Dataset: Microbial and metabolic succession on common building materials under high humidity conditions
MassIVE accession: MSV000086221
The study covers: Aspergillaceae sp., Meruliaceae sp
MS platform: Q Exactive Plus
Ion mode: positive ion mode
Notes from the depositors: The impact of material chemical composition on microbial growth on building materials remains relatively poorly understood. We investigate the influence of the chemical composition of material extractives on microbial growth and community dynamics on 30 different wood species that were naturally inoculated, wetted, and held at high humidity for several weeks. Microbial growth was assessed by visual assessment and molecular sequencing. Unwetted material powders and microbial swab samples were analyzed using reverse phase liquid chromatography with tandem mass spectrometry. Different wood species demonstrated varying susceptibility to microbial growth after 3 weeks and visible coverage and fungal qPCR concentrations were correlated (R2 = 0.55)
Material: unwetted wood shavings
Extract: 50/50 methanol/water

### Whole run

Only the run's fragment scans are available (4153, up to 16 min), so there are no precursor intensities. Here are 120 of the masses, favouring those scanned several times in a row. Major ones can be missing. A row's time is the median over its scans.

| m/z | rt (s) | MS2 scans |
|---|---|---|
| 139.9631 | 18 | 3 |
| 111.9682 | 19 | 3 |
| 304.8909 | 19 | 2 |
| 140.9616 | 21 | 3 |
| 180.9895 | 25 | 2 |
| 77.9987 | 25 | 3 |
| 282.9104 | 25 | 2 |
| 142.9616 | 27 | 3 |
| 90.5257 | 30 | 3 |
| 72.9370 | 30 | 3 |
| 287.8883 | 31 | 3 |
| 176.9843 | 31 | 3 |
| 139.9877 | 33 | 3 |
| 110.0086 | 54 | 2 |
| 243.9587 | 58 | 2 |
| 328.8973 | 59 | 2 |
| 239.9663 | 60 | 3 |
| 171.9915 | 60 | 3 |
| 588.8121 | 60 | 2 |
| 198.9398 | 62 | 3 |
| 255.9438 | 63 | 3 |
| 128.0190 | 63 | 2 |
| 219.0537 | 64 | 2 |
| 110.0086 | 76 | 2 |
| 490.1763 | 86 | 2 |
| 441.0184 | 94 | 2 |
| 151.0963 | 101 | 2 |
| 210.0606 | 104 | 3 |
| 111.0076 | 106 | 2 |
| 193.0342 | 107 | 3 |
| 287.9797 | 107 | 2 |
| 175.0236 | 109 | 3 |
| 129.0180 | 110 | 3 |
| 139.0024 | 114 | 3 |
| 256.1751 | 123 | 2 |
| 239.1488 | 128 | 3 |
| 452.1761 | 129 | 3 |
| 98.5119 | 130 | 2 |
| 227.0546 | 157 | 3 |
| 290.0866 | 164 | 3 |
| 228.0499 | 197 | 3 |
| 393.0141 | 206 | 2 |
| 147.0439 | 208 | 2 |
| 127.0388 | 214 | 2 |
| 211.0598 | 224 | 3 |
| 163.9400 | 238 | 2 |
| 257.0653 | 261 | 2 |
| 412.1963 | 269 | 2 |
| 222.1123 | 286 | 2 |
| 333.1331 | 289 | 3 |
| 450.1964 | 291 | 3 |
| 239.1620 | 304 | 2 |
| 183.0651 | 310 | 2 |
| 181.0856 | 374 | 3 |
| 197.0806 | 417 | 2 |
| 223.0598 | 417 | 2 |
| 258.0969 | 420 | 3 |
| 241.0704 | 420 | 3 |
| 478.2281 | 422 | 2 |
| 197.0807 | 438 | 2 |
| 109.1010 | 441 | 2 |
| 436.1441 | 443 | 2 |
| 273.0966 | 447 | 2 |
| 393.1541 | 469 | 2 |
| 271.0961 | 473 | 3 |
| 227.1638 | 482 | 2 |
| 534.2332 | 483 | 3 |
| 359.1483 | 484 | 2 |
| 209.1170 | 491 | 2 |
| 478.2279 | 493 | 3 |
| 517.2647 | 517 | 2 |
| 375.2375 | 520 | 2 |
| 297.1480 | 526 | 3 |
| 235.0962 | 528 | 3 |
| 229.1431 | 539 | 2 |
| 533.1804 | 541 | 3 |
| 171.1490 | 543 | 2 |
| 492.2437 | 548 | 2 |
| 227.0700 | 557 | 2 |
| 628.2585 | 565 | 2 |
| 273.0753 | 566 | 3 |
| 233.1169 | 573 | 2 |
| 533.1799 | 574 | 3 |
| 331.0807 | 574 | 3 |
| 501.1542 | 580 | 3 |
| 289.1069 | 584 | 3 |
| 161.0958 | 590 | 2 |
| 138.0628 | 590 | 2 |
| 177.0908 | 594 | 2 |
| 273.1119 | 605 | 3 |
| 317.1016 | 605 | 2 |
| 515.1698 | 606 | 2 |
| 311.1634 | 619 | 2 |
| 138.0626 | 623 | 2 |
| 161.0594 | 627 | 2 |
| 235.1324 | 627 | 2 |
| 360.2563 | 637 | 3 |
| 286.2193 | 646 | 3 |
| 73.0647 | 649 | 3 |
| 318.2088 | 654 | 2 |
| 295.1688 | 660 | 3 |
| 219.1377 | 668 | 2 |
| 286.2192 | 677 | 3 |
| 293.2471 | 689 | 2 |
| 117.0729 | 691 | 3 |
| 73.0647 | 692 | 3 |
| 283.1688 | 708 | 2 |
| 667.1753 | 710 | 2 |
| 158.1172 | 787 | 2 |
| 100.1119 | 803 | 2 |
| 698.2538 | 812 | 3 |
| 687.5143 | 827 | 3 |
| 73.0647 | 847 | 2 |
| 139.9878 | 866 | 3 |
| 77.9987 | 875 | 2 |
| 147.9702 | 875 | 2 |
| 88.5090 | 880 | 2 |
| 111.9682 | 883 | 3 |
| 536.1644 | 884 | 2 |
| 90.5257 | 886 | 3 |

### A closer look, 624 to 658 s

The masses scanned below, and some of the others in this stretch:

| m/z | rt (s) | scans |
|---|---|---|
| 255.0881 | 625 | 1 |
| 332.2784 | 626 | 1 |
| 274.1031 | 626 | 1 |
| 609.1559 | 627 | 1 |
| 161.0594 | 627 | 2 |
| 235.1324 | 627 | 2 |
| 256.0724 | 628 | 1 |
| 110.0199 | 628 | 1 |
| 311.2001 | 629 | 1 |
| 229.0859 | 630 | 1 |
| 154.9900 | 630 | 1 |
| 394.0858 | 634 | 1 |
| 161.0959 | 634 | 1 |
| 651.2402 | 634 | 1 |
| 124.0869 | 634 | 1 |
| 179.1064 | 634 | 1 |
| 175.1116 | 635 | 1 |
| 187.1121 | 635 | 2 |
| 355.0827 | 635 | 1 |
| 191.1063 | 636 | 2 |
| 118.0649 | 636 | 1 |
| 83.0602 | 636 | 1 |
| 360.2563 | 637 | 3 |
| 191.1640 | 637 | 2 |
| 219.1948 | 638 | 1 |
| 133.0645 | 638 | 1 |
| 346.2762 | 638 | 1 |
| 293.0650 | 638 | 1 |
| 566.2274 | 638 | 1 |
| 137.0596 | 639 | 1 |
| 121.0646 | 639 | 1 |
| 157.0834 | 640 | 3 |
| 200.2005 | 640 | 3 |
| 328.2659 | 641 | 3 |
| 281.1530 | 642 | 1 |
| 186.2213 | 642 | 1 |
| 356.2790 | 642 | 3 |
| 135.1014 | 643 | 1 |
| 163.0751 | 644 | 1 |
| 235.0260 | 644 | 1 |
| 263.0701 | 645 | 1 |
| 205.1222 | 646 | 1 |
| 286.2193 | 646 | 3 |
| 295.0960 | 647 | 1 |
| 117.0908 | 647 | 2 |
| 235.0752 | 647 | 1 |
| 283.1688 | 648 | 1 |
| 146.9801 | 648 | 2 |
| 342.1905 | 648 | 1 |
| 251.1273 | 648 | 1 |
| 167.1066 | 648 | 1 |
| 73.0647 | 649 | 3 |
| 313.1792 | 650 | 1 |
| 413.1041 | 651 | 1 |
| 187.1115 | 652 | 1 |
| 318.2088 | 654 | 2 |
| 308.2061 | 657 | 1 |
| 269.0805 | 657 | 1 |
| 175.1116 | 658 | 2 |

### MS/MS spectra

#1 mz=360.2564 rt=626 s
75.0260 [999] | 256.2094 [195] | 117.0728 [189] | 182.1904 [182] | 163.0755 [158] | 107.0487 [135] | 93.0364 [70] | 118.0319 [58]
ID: Best ion formula, uncertain: C19H38NO3S+. Another ion of the same compound would help confirm this.

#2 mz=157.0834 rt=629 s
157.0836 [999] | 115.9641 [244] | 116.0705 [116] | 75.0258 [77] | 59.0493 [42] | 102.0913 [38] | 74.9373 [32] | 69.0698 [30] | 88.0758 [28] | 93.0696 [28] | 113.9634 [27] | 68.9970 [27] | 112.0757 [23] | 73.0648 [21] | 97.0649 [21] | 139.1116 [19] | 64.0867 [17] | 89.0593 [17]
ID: Ion formula C6H14NaO3+; adduct and structure open. Another ion of the same compound would help confirm this.

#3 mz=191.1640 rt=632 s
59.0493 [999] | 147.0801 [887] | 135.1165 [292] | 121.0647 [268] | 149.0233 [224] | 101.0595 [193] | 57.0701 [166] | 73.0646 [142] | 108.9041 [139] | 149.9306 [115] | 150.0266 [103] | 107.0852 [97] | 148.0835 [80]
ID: Ion C10H23O3+, likely [M+H]+ of C10H22O3; structure open.

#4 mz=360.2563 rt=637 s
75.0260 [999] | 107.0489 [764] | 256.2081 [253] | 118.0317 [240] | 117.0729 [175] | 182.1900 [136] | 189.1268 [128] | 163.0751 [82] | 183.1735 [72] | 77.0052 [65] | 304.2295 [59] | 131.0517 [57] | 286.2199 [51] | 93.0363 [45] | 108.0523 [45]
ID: Best ion formula, uncertain: C19H38NO3S+. Another ion of the same compound would help confirm this.

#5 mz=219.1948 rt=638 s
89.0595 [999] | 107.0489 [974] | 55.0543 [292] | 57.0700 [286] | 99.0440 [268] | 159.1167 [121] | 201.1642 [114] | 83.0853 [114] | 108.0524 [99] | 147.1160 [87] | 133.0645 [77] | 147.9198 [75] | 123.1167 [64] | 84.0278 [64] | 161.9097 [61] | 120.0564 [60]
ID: Ion C12H27O3+, likely [M+H]+ of C12H26O3; structure open. Likely class: Organooxygen compounds. This scan alone may not settle the call.

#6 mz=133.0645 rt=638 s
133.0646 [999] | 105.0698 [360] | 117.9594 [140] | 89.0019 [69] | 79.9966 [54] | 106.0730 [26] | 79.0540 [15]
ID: Ion formula C9H9O+; adduct and structure open.

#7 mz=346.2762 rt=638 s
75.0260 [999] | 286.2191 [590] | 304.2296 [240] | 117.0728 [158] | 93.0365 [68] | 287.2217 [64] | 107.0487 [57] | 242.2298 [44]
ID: Mass differences fit C3H6 to 304.2296. Tentative formulas, best first: C19H40NO2S+, score 0.37. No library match.

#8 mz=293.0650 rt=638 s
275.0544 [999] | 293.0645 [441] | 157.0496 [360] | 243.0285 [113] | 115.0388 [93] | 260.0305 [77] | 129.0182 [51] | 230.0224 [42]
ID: Peaks explained: 275.0544 C14H11O6+, 157.0496 C7H9O4+. Ion C14H13O7+, likely [M+H]+ of C14H12O7; structure open.

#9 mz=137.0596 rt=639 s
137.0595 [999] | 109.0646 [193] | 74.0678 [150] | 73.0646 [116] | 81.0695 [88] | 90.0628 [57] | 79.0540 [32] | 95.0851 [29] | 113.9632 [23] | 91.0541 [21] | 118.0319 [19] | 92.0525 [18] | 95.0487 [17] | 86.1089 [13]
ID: Mass differences fit CO to 109.0646, CH2O2 to 91.0541. Fragment formulas: 109.0646 C7H9O+, 81.0695 C6H9+, 79.0540 C6H7+. Ion formula C8H9O2+; adduct and structure open.

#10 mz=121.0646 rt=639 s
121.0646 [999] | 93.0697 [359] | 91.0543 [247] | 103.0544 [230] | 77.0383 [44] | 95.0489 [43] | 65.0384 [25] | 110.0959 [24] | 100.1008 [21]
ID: Fragment formulas: 103.0544 C8H7+, 93.0697 C7H9+, 91.0543 C7H7+, 77.0383 C6H5+. Ion formula C8H9O+; adduct and structure open. Possibly formed in the source.

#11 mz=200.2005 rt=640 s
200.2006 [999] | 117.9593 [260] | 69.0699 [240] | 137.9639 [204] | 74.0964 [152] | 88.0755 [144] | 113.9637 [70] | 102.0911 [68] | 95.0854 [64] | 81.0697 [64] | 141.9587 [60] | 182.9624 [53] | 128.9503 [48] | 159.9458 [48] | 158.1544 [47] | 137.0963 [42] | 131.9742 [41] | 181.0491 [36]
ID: Mass differences fit C3H6 to 158.1544. Fragment formulas: 88.0755 C4H10NO+, 74.0964 C4H12N+, 69.0699 C5H9+. Ion C12H26NO+, likely [M+H]+ of C12H25NO; structure open.

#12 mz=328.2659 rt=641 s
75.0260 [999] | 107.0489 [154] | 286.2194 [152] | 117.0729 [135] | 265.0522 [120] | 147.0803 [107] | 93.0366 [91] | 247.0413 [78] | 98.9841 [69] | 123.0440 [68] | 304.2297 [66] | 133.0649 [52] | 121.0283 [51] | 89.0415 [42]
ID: Mass differences fit C3H6 to 286.2194. Low-mass fragments fit 123.0440 C7H7O2+. Tentative formulas, best first: C19H38NOS+, score 0.10. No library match.

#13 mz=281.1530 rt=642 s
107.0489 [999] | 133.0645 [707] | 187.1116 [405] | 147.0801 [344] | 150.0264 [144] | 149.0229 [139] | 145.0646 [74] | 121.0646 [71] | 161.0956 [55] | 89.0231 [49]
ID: Ion formula C19H21O2+; adduct and structure open. Another ion of the same compound would help confirm this.

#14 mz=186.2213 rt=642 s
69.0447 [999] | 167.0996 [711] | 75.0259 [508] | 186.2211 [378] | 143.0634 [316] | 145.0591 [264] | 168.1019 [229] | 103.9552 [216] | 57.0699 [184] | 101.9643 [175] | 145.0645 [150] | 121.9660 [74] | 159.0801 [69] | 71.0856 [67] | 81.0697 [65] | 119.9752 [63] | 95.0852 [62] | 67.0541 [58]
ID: Ion formula C12H28N+; adduct and structure open. This scan alone may not settle the call. Much of the strong signal is not assigned to this ion.

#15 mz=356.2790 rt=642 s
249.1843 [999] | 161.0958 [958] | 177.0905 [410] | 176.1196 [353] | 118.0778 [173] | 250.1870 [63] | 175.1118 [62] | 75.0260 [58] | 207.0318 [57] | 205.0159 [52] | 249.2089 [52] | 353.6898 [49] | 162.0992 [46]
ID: Best ion formula, uncertain: C20H38NO4+.

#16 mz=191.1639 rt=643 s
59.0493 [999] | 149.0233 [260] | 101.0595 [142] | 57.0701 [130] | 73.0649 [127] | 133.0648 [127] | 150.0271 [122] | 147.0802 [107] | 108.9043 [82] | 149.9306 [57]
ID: Ion C10H23O3+, likely [M+H]+ of C10H22O3; structure open. Likely class: Organooxygen compounds.
Chance of each structure for C10H22O3 [M+H]+: 1-(1-butoxypropan-2-yloxy)propan-2-ol, CCCCOCC(C)OCC(C)O 17% | 3-(3-butoxypropoxy)propan-1-ol, CCCCOCCCOCCCO (in silico) 3% | none of these 80%

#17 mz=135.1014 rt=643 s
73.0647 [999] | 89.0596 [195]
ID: Ion formula C6H15O3+; adduct and structure open. Likely class: Organooxygen compounds.

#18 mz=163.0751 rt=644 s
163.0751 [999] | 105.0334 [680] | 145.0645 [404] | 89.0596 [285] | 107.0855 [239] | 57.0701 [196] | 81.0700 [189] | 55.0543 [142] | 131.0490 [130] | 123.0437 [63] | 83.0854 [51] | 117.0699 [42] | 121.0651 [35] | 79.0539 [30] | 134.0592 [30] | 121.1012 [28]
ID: Ion formula C10H11O2+; adduct and structure open.

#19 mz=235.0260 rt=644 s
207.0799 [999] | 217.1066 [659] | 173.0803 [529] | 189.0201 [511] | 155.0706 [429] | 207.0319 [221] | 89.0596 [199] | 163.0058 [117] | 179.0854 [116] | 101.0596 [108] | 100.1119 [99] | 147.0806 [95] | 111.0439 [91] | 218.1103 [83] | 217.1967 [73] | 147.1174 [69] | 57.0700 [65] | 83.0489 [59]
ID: Mass differences fit CO to 207.0319, CH2O2 to 189.0201. Low-mass fragments fit 155.0706 C8H11O3+, 111.0439 C6H7O2+, 101.0596 C5H9O2+, 89.0596 C4H9O2+, 57.0700 C4H9+. No confident formula. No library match.

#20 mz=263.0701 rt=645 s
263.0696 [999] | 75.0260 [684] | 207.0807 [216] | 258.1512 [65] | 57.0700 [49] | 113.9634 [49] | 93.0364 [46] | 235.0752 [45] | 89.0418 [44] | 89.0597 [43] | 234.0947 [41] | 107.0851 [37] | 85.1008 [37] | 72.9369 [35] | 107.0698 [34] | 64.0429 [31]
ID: Ion formula C17H11O3+; adduct and structure open. This scan alone may not settle the call.

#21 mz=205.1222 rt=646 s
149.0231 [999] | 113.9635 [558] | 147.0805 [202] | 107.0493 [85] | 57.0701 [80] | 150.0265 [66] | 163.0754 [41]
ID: Best ion formula, uncertain: C13H17O2+. The call may need more than this one scan. Much of the strong signal is not assigned to this ion.

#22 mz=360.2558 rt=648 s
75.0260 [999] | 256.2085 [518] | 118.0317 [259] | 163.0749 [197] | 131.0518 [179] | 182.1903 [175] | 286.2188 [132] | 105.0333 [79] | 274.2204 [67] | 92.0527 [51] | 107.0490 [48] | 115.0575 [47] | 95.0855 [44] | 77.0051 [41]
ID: Tentative formulas, best first: C19H38NO3S+, score 0.82. If right, neutral C19H37NO3S, [M+H]+. If C19H38NO3S+: fragment formulas: 256.2085 C15H30NS+, 163.0749 C10H11O2+, 118.0317 C4H8NOS+, 75.0260 C3H7S+. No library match.

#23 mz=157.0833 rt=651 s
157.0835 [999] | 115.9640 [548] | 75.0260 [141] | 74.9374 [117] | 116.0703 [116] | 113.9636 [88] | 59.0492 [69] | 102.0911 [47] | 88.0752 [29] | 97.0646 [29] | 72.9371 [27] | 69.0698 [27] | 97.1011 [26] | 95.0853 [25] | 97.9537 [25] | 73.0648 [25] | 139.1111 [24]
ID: Ion formula C6H14NaO3+; adduct and structure open. Another ion of the same compound would help confirm this.

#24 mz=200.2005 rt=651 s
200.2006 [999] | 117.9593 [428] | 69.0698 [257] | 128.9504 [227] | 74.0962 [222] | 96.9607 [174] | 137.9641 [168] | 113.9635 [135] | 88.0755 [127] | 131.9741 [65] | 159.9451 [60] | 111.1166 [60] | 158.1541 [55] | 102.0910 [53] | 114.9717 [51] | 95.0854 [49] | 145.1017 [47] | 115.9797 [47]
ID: Mass differences fit C3H6 to 158.1541. Assigned product ions: 88.0755 C4H10NO+, 74.0962 C4H12N+, 69.0698 C5H9+. Ion C12H26NO+, likely [M+H]+ of C12H25NO; structure open.

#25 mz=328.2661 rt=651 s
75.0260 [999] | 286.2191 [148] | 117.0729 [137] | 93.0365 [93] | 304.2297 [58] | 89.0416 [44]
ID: Formula only (level 4): C19H37NOS, [M+H]+.

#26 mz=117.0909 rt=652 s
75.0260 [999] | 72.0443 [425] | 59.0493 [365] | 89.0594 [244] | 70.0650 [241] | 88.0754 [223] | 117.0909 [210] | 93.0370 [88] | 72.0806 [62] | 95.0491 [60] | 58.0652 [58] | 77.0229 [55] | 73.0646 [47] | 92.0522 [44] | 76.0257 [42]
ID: Mass differences fit C2H4 to 89.0594. Low-mass fragments fit 89.0594 C4H9O2+, 88.0754 C4H10NO+, 72.0443 C3H6NO+, 70.0650 C4H8N+, 59.0493 C3H7O+. No confident formula. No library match.

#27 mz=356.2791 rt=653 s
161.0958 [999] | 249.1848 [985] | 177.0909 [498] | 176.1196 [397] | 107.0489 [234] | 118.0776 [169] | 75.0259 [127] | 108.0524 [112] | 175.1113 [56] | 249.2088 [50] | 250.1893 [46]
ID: Tentatively 1,4-bis(2-tert-butylperoxypropan-2-yl)benzene, CC(C)(C)OOC(C)(C)c1ccc(C(C)(C)OOC(C)(C)C)cc1 (C20H34O4, [M+NH4]+).
Chance of each structure for C20H34O4 [M+NH4]+: 1,4-bis(2-tert-butylperoxypropan-2-yl)benzene, CC(C)(C)OOC(C)(C)c1ccc(C(C)(C)OOC(C)(C)C)cc1 56% | none of these 44%

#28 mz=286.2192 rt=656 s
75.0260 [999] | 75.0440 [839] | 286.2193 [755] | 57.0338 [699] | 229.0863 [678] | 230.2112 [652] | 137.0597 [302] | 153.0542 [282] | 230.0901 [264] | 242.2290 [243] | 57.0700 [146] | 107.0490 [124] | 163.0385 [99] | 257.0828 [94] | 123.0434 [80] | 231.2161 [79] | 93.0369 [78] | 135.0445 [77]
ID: Mass differences fit CO2 to 242.2290. Low-mass fragments fit 75.0440 C3H7O2+, 57.0700 C4H9+, 57.0338 C3H5O+. No confident formula. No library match.

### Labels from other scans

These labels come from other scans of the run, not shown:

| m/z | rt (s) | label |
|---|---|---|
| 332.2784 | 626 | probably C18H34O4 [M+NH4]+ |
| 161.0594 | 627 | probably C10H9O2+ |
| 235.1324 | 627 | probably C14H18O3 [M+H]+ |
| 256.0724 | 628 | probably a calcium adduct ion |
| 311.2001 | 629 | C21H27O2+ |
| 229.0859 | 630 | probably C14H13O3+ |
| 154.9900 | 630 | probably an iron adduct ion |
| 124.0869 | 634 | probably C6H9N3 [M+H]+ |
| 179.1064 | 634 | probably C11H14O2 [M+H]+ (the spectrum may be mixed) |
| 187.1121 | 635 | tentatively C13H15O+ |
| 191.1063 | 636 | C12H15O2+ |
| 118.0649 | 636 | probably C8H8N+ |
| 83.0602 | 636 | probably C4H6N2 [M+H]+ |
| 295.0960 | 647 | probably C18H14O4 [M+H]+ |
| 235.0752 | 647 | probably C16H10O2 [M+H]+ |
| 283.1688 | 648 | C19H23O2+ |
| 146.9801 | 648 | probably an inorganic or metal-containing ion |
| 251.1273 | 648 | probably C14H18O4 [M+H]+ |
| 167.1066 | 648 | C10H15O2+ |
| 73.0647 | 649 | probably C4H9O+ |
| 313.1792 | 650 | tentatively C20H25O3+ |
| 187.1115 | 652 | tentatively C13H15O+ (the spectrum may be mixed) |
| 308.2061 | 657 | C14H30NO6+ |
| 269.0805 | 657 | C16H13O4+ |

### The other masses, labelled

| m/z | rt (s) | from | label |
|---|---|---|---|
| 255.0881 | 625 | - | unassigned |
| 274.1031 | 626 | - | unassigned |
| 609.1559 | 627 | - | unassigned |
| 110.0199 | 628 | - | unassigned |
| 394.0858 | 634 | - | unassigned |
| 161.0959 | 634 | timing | probably [M+H-H2O]+ of the molecule that gives 179.1064 (C11H14O2) |
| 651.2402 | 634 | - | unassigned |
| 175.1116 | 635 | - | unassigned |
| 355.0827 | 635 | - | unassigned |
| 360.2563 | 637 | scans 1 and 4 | tentatively C19H38NO3S+ |
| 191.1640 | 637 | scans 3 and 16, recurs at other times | probably C10H22O3 [M+H]+ (perhaps background, or a peak's tail) |
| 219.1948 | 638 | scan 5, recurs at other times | probably C12H26O3 [M+H]+ (perhaps background, or a peak's tail) |
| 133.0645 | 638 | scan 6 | C9H9O+ |
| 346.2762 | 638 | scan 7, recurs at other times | unassigned (perhaps background, or a peak's tail) |
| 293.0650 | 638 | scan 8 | probably C14H12O7 [M+H]+ |
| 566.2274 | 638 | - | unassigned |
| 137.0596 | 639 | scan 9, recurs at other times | probably C8H9O2+ (perhaps background, or a peak's tail) |
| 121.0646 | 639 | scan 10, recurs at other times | C8H9O+ (perhaps background, or a peak's tail) |
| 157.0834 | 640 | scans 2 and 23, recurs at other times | probably C6H14NaO3+ (perhaps background, or a peak's tail) |
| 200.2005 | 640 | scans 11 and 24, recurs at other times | probably C12H25NO [M+H]+ (perhaps background, or a peak's tail) |
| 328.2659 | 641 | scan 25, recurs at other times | probably C19H37NOS [M+H]+ (perhaps background, or a peak's tail) |
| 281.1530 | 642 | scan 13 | probably C19H21O2+ |
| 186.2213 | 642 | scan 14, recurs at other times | probably C12H28N+ (the spectrum may be mixed) (perhaps background, or a peak's tail) |
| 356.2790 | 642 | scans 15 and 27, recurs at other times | tentatively 1,4-bis(2-tert-butylperoxypropan-2-yl)benzene, C20H34O4 [M+NH4]+, usually a lab contaminant (perhaps background, or a peak's tail) |
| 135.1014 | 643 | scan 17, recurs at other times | C6H15O3+ (perhaps background, or a peak's tail) |
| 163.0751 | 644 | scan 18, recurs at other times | C10H11O2+ (perhaps background, or a peak's tail) |
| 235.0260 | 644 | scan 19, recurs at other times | unassigned (perhaps background, or a peak's tail) |
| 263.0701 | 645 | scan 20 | probably C17H11O3+ |
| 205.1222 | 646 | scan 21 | tentatively C13H17O2+ (the spectrum may be mixed) |
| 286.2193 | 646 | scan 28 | unassigned |
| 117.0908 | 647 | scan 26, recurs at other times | unassigned (perhaps background, or a peak's tail) |
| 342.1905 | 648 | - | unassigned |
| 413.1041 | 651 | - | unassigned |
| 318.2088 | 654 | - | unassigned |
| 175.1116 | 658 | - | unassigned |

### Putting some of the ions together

- At 634 s, 2 masses probably come from one molecule, C11H14O2: 179.1064 [M+H]+ and 161.0959 [M+H-H2O]+.